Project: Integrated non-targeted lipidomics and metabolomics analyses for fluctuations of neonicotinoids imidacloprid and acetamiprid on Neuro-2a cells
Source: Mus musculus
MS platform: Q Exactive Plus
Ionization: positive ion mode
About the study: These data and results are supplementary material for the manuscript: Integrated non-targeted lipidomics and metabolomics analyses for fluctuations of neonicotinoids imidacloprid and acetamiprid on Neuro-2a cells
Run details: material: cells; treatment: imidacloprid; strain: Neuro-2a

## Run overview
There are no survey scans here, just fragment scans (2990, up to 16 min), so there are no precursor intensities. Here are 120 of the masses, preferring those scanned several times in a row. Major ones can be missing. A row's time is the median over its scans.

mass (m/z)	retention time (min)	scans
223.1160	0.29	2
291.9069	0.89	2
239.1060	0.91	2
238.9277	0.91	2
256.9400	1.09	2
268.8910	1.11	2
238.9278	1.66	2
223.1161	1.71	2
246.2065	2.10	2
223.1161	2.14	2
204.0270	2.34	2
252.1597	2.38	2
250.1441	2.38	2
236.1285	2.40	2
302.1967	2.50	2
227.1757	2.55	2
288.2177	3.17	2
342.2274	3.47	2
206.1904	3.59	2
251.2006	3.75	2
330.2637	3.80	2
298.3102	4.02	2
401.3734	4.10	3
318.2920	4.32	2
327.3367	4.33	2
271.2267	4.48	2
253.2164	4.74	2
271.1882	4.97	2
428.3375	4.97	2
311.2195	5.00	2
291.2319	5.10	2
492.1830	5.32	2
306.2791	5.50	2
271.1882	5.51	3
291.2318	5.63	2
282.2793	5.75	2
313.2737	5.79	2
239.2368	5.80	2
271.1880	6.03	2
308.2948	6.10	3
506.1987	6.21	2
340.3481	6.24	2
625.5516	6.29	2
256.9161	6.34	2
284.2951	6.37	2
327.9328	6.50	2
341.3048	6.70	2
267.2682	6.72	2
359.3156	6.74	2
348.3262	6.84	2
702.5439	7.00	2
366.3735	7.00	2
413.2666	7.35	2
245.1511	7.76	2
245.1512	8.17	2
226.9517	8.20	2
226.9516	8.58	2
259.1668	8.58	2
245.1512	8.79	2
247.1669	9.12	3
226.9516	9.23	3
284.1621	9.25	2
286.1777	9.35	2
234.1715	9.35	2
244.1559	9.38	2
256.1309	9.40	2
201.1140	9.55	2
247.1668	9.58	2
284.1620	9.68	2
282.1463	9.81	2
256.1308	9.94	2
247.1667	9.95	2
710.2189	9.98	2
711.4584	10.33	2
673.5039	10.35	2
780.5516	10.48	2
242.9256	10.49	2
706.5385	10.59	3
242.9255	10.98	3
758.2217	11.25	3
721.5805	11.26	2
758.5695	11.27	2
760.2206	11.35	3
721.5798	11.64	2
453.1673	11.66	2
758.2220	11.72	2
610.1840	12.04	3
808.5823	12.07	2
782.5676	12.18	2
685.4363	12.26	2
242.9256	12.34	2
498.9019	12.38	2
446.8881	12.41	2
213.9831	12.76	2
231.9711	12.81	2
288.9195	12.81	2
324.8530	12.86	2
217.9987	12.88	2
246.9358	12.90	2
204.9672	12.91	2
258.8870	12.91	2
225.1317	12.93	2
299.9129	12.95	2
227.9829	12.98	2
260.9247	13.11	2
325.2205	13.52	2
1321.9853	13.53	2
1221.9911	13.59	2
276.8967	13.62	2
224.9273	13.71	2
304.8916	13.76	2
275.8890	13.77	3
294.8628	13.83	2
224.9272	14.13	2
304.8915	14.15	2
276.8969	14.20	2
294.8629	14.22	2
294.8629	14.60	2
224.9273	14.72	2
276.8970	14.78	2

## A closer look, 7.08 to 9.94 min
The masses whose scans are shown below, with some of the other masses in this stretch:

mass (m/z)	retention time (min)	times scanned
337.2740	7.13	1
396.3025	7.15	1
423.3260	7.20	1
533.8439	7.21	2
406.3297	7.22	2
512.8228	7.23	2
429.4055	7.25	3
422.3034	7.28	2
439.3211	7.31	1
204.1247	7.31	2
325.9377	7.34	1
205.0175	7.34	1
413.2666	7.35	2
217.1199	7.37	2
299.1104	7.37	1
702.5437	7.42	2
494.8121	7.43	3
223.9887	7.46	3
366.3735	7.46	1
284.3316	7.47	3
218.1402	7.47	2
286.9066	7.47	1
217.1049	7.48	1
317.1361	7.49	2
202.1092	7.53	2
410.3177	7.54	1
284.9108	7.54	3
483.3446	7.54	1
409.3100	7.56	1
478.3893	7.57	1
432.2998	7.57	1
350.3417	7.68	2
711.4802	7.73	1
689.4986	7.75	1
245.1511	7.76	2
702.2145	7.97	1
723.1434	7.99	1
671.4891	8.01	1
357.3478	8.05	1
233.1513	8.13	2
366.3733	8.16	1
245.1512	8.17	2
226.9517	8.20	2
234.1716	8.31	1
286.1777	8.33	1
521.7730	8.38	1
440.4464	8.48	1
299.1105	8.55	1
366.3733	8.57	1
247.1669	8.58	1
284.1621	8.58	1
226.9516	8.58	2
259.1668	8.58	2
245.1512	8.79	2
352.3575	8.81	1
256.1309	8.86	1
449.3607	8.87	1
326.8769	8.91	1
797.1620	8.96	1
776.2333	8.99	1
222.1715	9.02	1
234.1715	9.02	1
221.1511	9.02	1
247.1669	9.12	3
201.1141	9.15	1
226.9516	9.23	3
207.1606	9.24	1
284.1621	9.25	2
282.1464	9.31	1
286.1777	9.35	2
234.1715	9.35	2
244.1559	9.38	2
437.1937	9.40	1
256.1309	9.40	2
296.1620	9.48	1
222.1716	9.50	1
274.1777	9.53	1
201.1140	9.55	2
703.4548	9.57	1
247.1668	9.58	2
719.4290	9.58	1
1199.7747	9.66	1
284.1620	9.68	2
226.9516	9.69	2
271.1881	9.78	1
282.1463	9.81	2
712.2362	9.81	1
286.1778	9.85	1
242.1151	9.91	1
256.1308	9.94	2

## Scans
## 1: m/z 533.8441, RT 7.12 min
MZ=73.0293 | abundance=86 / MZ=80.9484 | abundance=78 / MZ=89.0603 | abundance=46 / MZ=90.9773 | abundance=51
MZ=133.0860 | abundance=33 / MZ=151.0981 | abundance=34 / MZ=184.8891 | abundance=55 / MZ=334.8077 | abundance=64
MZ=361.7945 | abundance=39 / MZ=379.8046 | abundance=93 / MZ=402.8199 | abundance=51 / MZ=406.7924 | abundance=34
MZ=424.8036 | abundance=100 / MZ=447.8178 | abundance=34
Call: Likely inorganic or metal-containing ion. Estimated probability 0.80.

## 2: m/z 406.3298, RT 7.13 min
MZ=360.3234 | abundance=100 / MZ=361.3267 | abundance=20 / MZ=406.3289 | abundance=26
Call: Ion formula probably C23H45NNaO3+. Estimated probability 0.68.
Assigned peaks: m/z 406.3289 precursor; m/z 360.3234 C22H43NNaO+ loss of CH2O2
Candidates for C23H45NO3 [M+Na]+, with the chance of each: Serinolamide A, CCCCCCCCCCCCCC=CCCC(=O)N(C)C(CO)COC, p=26%; not listed, p=74%

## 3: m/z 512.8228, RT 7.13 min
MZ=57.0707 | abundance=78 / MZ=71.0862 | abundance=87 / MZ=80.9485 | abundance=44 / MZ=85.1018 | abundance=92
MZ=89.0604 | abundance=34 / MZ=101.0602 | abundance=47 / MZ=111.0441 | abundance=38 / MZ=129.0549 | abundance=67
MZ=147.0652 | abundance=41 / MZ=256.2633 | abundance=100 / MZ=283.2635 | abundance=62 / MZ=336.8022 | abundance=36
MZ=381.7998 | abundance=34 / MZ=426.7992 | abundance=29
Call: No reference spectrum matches. Formula: undetermined. Small ions: 129.0549 C6H9O3+, 111.0441 C6H7O2+, 101.0602 C5H9O2+, 89.0604 C4H9O2+, 85.1018 C6H13+, 71.0862 C5H11+, 57.0707 C4H9+. Commonly read as 89.0604 (polyethylene glycol unit), though other structures fit.

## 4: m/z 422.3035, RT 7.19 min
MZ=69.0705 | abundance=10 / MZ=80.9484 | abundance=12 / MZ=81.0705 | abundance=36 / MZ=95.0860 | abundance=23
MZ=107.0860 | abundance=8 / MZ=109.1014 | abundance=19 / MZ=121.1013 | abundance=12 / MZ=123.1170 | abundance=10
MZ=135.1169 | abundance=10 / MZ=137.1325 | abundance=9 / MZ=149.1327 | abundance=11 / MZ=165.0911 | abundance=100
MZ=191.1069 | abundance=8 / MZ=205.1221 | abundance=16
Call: Likely formula C23H45NO3 ([M+K]+, ion C23H45KNO3+). Another ion of the same compound would help confirm this. Estimated probability 0.77.
Assigned peaks: m/z 165.0911 C10H13O2+; m/z 149.1327 C11H17+; m/z 137.1325 C10H17+; m/z 135.1169 C10H15+; m/z 123.1170 C9H15+; m/z 121.1013 C9H13+; m/z 109.1014 C8H13+; m/z 107.0860 C8H11+; m/z 95.0860 C7H11+; m/z 81.0705 C6H9+; m/z 69.0705 C5H9+

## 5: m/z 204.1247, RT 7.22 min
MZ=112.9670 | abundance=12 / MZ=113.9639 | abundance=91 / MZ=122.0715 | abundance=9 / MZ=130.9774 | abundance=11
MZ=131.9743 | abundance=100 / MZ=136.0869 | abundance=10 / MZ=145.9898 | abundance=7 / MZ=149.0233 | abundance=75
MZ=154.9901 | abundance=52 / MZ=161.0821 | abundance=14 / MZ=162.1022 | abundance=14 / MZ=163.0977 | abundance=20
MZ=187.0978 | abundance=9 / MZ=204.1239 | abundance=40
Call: Ion formula probably C10H14N5+. The call may need more than this one scan. Much of the strong signal is not assigned to this ion.

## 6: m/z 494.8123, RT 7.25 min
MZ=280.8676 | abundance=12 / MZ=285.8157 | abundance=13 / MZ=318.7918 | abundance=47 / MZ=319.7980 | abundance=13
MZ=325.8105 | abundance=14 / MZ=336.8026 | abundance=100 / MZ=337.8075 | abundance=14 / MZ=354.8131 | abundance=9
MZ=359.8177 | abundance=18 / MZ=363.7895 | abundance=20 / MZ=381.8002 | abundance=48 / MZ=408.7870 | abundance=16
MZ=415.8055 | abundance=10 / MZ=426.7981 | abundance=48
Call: Likely inorganic or metal-containing ion. Estimated probability 0.80.

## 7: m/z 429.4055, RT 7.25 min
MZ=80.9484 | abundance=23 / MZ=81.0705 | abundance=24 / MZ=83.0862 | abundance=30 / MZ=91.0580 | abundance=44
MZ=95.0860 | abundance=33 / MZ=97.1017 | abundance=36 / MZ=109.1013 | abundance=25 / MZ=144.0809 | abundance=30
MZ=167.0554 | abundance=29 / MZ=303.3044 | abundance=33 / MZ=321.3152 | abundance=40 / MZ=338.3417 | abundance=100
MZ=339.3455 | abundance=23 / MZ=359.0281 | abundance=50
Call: Ion formula probably C25H53N2O3+. Estimated probability 0.78.
Assigned peaks: m/z 338.3417 C22H44NO+ loss of C3H9NO2; m/z 321.3152 C22H41O+; m/z 303.3044 C22H39+; m/z 109.1013 C8H13+; m/z 97.1017 C7H13+; m/z 95.0860 C7H11+; m/z 83.0862 C6H11+; m/z 81.0705 C6H9+

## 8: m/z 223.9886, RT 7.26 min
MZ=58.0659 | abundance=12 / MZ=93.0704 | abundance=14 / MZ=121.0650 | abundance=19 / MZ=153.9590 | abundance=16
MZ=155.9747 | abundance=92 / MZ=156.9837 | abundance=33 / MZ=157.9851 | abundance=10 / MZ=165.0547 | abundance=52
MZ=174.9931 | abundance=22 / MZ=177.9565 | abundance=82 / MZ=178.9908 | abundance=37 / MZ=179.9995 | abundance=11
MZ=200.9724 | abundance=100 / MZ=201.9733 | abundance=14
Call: Likely inorganic or metal-containing ion. A better scan would help confirm this. Estimated probability 0.78.

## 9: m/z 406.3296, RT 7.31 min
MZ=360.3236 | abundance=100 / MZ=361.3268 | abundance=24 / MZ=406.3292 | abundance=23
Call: Likely formula C23H45NO3 ([M+Na]+, ion C23H45NNaO3+). Estimated probability 0.71.
Assigned peaks: m/z 406.3292 precursor; m/z 360.3236 C22H43NNaO+ loss of CH2O2
Candidates for C23H45NO3 [M+Na]+, with the chance of each: Serinolamide A, CCCCCCCCCCCCCC=CCCC(=O)N(C)C(CO)COC, p=26%; 11-(dodecanoylamino)undecanoic acid, CCCCCCCCCCCC(=O)NCCCCCCCCCCC(=O)O, p=3%; not listed, p=71%

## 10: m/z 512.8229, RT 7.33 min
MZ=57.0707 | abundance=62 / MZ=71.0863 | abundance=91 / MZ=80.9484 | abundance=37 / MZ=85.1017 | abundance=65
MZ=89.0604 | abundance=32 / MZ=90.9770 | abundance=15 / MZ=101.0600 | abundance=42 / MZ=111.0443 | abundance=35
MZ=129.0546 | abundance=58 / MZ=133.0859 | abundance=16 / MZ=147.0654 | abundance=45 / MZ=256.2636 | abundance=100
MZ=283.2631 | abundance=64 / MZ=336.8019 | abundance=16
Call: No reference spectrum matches. Formula: undetermined. Small ions: 111.0443 C6H7O2+, 101.0600 C5H9O2+, 89.0604 C4H9O2+, 85.1017 C6H13+, 71.0863 C5H11+, 57.0707 C4H9+. Commonly read as 89.0604 (polyethylene glycol unit), though other structures fit.

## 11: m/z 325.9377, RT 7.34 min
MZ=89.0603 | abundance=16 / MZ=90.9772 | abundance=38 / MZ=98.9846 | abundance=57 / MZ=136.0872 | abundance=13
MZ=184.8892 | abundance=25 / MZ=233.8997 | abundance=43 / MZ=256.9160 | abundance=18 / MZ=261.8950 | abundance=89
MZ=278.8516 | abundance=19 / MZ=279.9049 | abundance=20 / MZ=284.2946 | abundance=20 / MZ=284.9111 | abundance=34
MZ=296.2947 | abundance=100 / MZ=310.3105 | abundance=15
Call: Likely inorganic or metal-containing ion. Estimated probability 0.80.

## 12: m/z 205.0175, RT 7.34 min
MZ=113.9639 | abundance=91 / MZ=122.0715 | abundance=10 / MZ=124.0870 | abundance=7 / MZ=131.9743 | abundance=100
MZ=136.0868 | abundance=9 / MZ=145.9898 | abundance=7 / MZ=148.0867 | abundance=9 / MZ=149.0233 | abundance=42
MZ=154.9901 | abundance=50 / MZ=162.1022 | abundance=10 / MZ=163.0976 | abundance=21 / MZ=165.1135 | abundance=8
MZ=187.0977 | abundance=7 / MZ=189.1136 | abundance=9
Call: Probably not a sample metabolite as such: iron adduct ion, FeC7H9N4+. Estimated probability 0.77.

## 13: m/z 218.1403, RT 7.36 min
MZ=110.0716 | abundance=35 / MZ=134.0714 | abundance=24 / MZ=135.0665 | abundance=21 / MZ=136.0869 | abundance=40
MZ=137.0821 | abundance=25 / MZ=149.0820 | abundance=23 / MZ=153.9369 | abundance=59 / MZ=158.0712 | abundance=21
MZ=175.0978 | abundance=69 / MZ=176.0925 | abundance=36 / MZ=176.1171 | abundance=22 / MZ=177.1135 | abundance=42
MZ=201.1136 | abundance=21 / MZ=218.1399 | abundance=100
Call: Ion formula probably C11H16N5+. Estimated probability 0.56.
Assigned peaks: m/z 218.1399 precursor; m/z 201.1136 C11H13N4+ loss of NH3; m/z 175.0978 C9H11N4+ loss of C2H5N; m/z 158.0712 C9H8N3+ loss of C2H8N2; m/z 149.0820 C7H9N4+ loss of C4H7N; m/z 137.0821 C6H9N4+ loss of C5H7N; m/z 136.0869 C7H10N3+ loss of C4H6N2; m/z 135.0665 C6H7N4+ loss of C5H9N; m/z 134.0714 C7H8N3+ loss of C4H8N2; m/z 110.0716 C5H8N3+

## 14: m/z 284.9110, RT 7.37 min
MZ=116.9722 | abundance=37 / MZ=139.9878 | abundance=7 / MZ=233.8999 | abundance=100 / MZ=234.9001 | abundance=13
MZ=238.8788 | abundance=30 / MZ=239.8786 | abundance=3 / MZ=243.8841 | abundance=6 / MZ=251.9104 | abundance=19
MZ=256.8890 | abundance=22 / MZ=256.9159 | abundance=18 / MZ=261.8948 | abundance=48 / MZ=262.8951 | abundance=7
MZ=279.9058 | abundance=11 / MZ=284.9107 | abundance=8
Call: Likely inorganic or metal-containing ion. Estimated probability 0.80.

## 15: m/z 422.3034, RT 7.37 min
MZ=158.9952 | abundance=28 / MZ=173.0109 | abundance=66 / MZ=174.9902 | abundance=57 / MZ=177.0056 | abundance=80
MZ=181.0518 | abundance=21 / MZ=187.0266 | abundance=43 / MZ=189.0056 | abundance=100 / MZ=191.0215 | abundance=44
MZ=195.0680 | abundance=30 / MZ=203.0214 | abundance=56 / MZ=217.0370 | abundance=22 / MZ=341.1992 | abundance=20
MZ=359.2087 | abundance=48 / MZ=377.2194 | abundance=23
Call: Ion formula C23H45KNO3+; adduct and structure open. Another ion of the same compound would help confirm this. Much of the strong signal is not assigned to this ion.

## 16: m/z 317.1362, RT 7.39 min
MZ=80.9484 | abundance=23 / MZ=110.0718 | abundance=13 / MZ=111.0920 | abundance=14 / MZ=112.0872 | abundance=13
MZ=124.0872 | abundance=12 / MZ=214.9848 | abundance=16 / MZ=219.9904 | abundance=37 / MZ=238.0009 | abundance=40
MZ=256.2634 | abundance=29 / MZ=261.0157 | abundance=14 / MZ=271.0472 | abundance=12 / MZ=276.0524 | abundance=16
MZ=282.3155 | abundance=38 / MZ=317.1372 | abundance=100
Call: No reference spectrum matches. Formula: undetermined. Small ions: 124.0872 C6H10N3+, 112.0872 C5H10N3+, 111.0920 C6H11N2+, 110.0718 C5H8N3+. Commonly read as 110.0718 (histidine immonium), though other structures fit.

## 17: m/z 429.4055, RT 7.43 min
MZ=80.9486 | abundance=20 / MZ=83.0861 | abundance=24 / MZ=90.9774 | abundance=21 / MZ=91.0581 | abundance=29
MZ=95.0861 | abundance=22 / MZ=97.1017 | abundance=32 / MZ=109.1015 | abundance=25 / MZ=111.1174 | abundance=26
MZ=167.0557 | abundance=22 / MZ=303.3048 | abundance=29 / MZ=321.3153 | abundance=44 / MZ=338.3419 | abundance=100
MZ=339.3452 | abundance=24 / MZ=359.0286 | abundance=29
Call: Ion formula probably C25H53N2O3+. Estimated probability 0.78.
Assigned peaks: m/z 338.3419 C22H44NO+ loss of C3H9NO2; m/z 321.3153 C22H41O+; m/z 303.3048 C22H39+; m/z 111.1174 C8H15+; m/z 109.1015 C8H13+; m/z 97.1017 C7H13+; m/z 95.0861 C7H11+; m/z 83.0861 C6H11+

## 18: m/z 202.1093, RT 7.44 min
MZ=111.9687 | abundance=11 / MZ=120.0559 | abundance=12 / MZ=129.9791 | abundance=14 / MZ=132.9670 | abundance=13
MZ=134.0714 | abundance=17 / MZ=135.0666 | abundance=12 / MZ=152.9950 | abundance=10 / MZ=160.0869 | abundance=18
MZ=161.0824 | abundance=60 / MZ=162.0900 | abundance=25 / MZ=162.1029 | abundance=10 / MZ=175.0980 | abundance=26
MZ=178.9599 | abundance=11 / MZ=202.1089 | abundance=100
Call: Ion formula probably C10H12N5+. The call may need more than this one scan. Estimated probability 0.79.
Assigned peaks: m/z 202.1089 precursor; m/z 175.0980 C9H11N4+ loss of HCN; m/z 162.1029 C9H12N3+ loss of CN2; m/z 162.0900 C8H10N4+•; m/z 161.0824 C8H9N4+ loss of C2H3N; m/z 160.0869 C9H10N3+ loss of CH2N2; m/z 135.0666 C6H7N4+ loss of C4H5N; m/z 134.0714 C7H8N3+ loss of C3H4N2; m/z 120.0559 C6H6N3+ loss of C4H6N2

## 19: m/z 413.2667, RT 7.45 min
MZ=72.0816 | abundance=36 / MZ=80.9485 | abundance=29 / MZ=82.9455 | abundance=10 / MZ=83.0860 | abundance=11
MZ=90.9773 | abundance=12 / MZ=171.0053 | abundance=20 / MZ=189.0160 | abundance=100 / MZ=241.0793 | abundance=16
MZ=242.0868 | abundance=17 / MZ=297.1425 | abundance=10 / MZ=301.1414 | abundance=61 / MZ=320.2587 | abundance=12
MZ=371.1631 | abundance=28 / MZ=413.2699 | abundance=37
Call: Likely formula C24H38O4 ([M+Na]+, ion C24H38NaO4+). Estimated probability 0.90.
Assigned peaks: m/z 413.2699 precursor; m/z 301.1414 C16H22NaO4+; m/z 189.0160 C8H6NaO4+; m/z 83.0860 C6H11+
Candidates for C24H38O4 [M+Na]+, with the chance of each: Dioctyl Phthalate, CCCCCCCCOC(=O)c1ccccc1C(=O)OCCCCCCCC, p=26%; Diisooctyl phthalate, CC(C)CCCCCOC(=O)c1ccccc1C(=O)OCCCCCC(C)C, p=18%; not listed, p=56%

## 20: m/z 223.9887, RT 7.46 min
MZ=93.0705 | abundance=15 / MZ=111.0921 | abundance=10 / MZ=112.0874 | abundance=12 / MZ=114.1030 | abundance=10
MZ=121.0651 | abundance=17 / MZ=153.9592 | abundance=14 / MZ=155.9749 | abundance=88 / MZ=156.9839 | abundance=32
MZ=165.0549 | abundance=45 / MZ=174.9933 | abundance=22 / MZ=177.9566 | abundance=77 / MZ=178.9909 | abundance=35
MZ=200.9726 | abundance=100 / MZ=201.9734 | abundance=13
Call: Likely inorganic or metal-containing ion. A better scan would help confirm this. Estimated probability 0.78.

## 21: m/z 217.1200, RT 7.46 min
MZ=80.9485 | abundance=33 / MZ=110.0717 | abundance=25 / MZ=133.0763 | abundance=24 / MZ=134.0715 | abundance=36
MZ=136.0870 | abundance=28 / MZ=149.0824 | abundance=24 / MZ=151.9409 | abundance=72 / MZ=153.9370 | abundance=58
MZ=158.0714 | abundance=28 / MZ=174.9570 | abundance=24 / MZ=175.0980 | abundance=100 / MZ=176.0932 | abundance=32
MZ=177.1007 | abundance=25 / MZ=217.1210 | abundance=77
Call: Ion formula probably C10H13N6+. A better scan would help confirm this. Estimated probability 0.88.
Assigned peaks: m/z 217.1210 precursor; m/z 177.1007 C8H11N5+•; m/z 176.0932 C8H10N5+ loss of C2H3N; m/z 175.0980 C9H11N4+ loss of CH2N2; m/z 158.0714 C9H8N3+ loss of CH5N3; m/z 149.0824 C7H9N4+ loss of C3H4N2; m/z 136.0870 C7H10N3+ loss of C3H3N3; m/z 134.0715 C7H8N3+ loss of C3H5N3; m/z 133.0763 C8H9N2+ loss of C2H4N4; m/z 110.0717 C5H8N3+

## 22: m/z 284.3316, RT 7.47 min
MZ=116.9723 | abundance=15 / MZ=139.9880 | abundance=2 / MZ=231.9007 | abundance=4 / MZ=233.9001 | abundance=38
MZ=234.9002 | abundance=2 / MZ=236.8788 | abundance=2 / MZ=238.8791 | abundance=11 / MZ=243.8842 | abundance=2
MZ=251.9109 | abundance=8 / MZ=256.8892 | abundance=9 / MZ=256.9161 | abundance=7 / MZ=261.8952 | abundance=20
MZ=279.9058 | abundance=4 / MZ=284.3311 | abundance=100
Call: Likely inorganic or metal-containing ion. Estimated probability 0.80.

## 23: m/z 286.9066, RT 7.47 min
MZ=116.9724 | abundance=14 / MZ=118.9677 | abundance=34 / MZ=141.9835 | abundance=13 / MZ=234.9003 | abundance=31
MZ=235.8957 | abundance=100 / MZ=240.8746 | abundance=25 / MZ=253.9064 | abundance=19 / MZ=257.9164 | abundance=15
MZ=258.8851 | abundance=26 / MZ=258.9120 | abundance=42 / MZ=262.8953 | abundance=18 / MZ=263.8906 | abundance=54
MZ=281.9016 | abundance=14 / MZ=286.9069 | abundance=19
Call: Likely inorganic or metal-containing ion. Estimated probability 0.80.

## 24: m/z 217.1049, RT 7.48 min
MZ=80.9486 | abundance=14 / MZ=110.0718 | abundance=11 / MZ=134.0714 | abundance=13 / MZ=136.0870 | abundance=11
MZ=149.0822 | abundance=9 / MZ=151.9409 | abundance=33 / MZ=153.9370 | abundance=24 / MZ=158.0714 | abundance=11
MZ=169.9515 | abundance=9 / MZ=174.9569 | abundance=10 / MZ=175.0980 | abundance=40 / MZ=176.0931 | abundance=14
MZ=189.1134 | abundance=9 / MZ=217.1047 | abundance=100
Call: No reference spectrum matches. Formula: undetermined. Small ions: 136.0870 C7H10N3+, 134.0714 C7H8N3+, 110.0718 C5H8N3+. Commonly read as 110.0718 (histidine immonium), though other structures fit.

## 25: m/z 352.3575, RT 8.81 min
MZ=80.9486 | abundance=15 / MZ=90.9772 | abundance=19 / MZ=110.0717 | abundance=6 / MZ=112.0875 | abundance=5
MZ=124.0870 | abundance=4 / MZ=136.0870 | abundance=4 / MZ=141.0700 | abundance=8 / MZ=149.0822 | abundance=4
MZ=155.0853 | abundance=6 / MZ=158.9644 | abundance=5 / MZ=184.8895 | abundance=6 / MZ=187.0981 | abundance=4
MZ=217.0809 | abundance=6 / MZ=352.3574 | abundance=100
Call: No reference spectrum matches. Formula: undetermined. Small ions: 141.0700 C11H9+, 136.0870 C7H10N3+, 124.0870 C6H10N3+, 112.0875 C5H10N3+, 110.0717 C5H8N3+. Commonly read as 110.0717 (histidine immonium), though other structures fit.

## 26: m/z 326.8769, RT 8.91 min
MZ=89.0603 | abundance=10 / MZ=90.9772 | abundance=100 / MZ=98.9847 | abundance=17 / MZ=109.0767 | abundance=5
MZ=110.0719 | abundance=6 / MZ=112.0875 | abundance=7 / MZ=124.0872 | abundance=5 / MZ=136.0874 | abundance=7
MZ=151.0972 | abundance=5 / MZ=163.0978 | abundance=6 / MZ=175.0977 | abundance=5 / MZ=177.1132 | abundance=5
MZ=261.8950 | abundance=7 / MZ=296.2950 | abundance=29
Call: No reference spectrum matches. Formula: undetermined. Small ions: 124.0872 C6H10N3+, 112.0875 C5H10N3+, 110.0719 C5H8N3+, 89.0603 C4H9O2+.

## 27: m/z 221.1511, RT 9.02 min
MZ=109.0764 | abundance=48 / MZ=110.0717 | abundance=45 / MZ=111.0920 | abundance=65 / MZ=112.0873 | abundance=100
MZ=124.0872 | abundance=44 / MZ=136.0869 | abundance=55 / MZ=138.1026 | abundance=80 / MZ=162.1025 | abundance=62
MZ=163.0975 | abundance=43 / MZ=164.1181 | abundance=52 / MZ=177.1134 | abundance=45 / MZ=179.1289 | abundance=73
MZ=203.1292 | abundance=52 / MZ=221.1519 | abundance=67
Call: Likely formula C10H16N6 ([M+H]+, ion C10H17N6+). Estimated probability 0.80.
Assigned peaks: m/z 221.1519 precursor; m/z 179.1289 C9H15N4+ loss of CH2N2; m/z 164.1181 C9H14N3+ loss of CH3N3; m/z 163.0975 C8H11N4+ loss of C2H6N2; m/z 162.1025 C9H12N3+ loss of CH5N3; m/z 138.1026 C7H12N3+ loss of C3H5N3; m/z 136.0869 C7H10N3+ loss of C3H7N3; m/z 124.0872 C6H10N3+ loss of C4H7N3; m/z 112.0873 C5H10N3+; m/z 111.0920 C6H11N2+; m/z 110.0717 C5H8N3+; m/z 109.0764 C6H9N2+

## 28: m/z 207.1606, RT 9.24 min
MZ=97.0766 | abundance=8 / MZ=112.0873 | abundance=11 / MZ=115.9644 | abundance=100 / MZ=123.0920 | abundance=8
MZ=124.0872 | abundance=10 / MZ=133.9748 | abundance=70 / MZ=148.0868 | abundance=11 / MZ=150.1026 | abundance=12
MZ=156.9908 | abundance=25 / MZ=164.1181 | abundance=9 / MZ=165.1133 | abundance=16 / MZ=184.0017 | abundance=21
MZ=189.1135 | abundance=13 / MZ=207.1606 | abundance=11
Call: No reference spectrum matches. Formula: undetermined. Neutral losses: C3H6 to 165.1133, C3H9N to 148.0868. Small ions: 150.1026 C8H12N3+, 148.0868 C8H10N3+, 124.0872 C6H10N3+, 123.0920 C7H11N2+, 112.0873 C5H10N3+, 97.0766 C5H9N2+.

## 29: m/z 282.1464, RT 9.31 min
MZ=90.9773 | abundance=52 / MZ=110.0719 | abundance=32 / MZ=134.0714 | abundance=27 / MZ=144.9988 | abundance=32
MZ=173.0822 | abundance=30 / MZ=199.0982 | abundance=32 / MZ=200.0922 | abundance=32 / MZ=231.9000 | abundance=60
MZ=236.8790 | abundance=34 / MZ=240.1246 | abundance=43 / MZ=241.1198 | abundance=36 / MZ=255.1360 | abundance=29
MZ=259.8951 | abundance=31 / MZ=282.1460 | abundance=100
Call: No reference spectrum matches. Formula: undetermined. Neutral losses: HCN to 255.1360. Small ions: 134.0714 C7H8N3+, 110.0719 C5H8N3+. Commonly read as 110.0719 (histidine immonium), though other structures fit.

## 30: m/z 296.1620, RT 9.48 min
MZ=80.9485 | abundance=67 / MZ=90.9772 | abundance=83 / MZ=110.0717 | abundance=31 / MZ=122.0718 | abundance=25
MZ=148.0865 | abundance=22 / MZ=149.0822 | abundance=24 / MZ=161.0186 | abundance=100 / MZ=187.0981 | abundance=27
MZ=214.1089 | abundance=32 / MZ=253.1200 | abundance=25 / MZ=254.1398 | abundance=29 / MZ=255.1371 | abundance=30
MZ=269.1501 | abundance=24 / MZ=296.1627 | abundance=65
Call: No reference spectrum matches. Formula: undetermined. Small ions: 122.0718 C6H8N3+, 110.0717 C5H8N3+. Commonly read as 110.0717 (histidine immonium), though other structures fit.

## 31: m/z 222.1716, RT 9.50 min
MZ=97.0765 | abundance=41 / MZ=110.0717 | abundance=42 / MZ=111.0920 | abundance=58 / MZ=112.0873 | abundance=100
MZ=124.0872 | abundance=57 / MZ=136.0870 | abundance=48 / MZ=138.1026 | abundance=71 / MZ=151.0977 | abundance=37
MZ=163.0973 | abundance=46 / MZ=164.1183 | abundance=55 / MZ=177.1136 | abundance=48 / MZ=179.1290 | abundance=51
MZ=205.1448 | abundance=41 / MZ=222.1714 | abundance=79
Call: Ion formula probably C11H20N5+. The call may need more than this one scan. Estimated probability 0.81.
Assigned peaks: m/z 222.1714 precursor; m/z 205.1448 C11H17N4+ loss of NH3; m/z 179.1290 C9H15N4+ loss of C2H5N; m/z 164.1183 C9H14N3+ loss of C2H6N2; m/z 151.0977 C7H11N4+ loss of C4H9N; m/z 138.1026 C7H12N3+ loss of C4H8N2; m/z 136.0870 C7H10N3+ loss of C4H10N2; m/z 124.0872 C6H10N3+ loss of C5H10N2; m/z 112.0873 C5H10N3+; m/z 111.0920 C6H11N2+; m/z 110.0717 C5H8N3+; m/z 97.0765 C5H9N2+

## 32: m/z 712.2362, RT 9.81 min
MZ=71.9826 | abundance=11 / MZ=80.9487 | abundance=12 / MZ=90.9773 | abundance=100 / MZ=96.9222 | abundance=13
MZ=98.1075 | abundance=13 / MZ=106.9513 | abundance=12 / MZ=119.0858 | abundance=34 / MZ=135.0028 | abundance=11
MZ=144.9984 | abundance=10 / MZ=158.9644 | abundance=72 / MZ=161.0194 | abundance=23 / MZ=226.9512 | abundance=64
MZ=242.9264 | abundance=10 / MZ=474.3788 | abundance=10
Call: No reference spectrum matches. Formula: undetermined. Small ions: 119.0858 C9H11+.

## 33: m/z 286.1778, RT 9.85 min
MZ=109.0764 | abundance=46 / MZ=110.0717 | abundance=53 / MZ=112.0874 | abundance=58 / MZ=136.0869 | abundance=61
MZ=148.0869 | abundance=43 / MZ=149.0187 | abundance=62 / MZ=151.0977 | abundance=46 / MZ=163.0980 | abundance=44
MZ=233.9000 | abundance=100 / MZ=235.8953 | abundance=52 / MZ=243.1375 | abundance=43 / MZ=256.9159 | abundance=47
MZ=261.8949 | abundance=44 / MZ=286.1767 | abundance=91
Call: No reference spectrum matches. Formula: undetermined. Small ions: 136.0869 C7H10N3+, 112.0874 C5H10N3+, 110.0717 C5H8N3+, 109.0764 C6H9N2+. Commonly read as 110.0717 (histidine immonium), though other structures fit.

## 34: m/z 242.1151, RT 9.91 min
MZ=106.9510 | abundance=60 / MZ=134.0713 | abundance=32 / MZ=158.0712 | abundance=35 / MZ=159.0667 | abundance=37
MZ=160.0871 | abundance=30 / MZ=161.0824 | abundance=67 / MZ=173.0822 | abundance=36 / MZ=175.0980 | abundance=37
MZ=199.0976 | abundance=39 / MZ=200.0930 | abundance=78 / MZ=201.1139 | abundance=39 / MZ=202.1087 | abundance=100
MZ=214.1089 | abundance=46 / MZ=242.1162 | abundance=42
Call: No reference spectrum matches. Formula: undetermined. Small ions: 134.0713 C7H8N3+.

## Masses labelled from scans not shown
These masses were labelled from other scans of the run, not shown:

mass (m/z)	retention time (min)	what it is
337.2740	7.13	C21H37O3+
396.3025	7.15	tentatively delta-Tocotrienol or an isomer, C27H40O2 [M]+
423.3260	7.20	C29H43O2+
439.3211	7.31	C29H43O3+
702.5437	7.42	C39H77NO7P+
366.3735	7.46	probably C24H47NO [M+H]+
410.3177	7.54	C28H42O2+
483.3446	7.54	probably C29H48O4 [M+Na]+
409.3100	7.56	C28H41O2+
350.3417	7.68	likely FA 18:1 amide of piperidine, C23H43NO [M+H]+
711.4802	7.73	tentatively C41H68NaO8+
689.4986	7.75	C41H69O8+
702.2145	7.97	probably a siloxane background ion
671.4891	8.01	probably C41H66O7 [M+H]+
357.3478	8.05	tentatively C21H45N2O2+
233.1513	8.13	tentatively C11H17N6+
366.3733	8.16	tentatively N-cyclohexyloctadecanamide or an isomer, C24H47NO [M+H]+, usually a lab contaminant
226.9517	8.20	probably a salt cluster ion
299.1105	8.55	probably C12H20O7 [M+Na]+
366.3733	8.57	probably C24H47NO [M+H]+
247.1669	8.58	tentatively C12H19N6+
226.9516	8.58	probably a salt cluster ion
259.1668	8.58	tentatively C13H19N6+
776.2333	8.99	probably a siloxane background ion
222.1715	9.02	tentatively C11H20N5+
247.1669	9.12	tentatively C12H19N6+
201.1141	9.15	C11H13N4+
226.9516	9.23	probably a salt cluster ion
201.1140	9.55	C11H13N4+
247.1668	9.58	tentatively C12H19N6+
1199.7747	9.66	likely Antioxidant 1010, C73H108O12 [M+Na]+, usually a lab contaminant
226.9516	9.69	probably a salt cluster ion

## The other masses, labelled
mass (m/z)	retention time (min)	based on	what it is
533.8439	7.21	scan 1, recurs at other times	probably an inorganic or metal-containing ion (perhaps background, or a peak's tail)
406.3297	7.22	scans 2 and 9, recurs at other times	probably C23H45NO3 [M+Na]+ (perhaps background, or a peak's tail)
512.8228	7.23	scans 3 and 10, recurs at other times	unknown (perhaps background, or a peak's tail)
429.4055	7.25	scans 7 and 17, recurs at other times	tentatively C25H53N2O3+ (perhaps background, or a peak's tail)
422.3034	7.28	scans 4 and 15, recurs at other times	probably C23H45NO3 [M+K]+ (perhaps background, or a peak's tail)
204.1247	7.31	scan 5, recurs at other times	tentatively C10H14N5+ (the spectrum may be mixed) (perhaps background, or a peak's tail)
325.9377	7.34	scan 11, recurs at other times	probably an inorganic or metal-containing ion (perhaps background, or a peak's tail)
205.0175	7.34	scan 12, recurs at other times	probably an iron adduct ion (perhaps background, or a peak's tail)
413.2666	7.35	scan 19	probably C24H38O4 [M+Na]+
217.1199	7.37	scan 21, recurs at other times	tentatively C10H13N6+ (perhaps background, or a peak's tail)
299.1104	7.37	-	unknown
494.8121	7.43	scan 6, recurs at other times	probably an inorganic or metal-containing ion (perhaps background, or a peak's tail)
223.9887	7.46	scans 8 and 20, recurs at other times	probably an inorganic or metal-containing ion (perhaps background, or a peak's tail)
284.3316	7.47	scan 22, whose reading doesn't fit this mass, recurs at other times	unknown (perhaps background, or a peak's tail)
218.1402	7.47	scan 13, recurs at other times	tentatively C11H16N5+ (perhaps background, or a peak's tail)
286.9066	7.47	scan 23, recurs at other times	probably an inorganic or metal-containing ion (perhaps background, or a peak's tail)
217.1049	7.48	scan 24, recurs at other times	unknown (perhaps background, or a peak's tail)
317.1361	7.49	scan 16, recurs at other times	unknown (perhaps background, or a peak's tail)
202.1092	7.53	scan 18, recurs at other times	tentatively C10H12N5+ (perhaps background, or a peak's tail)
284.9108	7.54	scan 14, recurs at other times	probably an inorganic or metal-containing ion (perhaps background, or a peak's tail)
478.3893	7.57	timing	probably [M+NH4]+ of the molecule that gives 483.3446 (C29H48O4)
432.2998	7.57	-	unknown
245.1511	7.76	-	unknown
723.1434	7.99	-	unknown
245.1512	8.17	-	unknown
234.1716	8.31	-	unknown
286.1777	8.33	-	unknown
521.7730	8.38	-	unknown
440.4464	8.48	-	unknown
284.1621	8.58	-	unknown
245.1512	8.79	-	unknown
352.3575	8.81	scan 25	unknown
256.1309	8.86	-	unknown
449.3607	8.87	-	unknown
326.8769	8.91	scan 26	unknown
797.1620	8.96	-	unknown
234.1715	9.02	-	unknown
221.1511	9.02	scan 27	probably C10H16N6 [M+H]+
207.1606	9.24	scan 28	unknown
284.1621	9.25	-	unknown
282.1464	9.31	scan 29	unknown
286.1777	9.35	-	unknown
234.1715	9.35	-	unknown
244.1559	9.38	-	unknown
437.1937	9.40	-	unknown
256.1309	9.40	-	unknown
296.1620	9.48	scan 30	unknown
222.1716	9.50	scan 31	tentatively C11H20N5+
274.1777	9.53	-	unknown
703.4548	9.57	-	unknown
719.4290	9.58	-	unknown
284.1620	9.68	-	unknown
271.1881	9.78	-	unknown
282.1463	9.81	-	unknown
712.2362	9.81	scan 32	unknown
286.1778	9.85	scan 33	unknown
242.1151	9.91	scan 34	unknown
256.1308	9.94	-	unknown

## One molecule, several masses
- At 7.54 min, 2 masses probably come from one molecule, C29H48O4: 483.3446 [M+Na]+ and 478.3893 [M+NH4]+.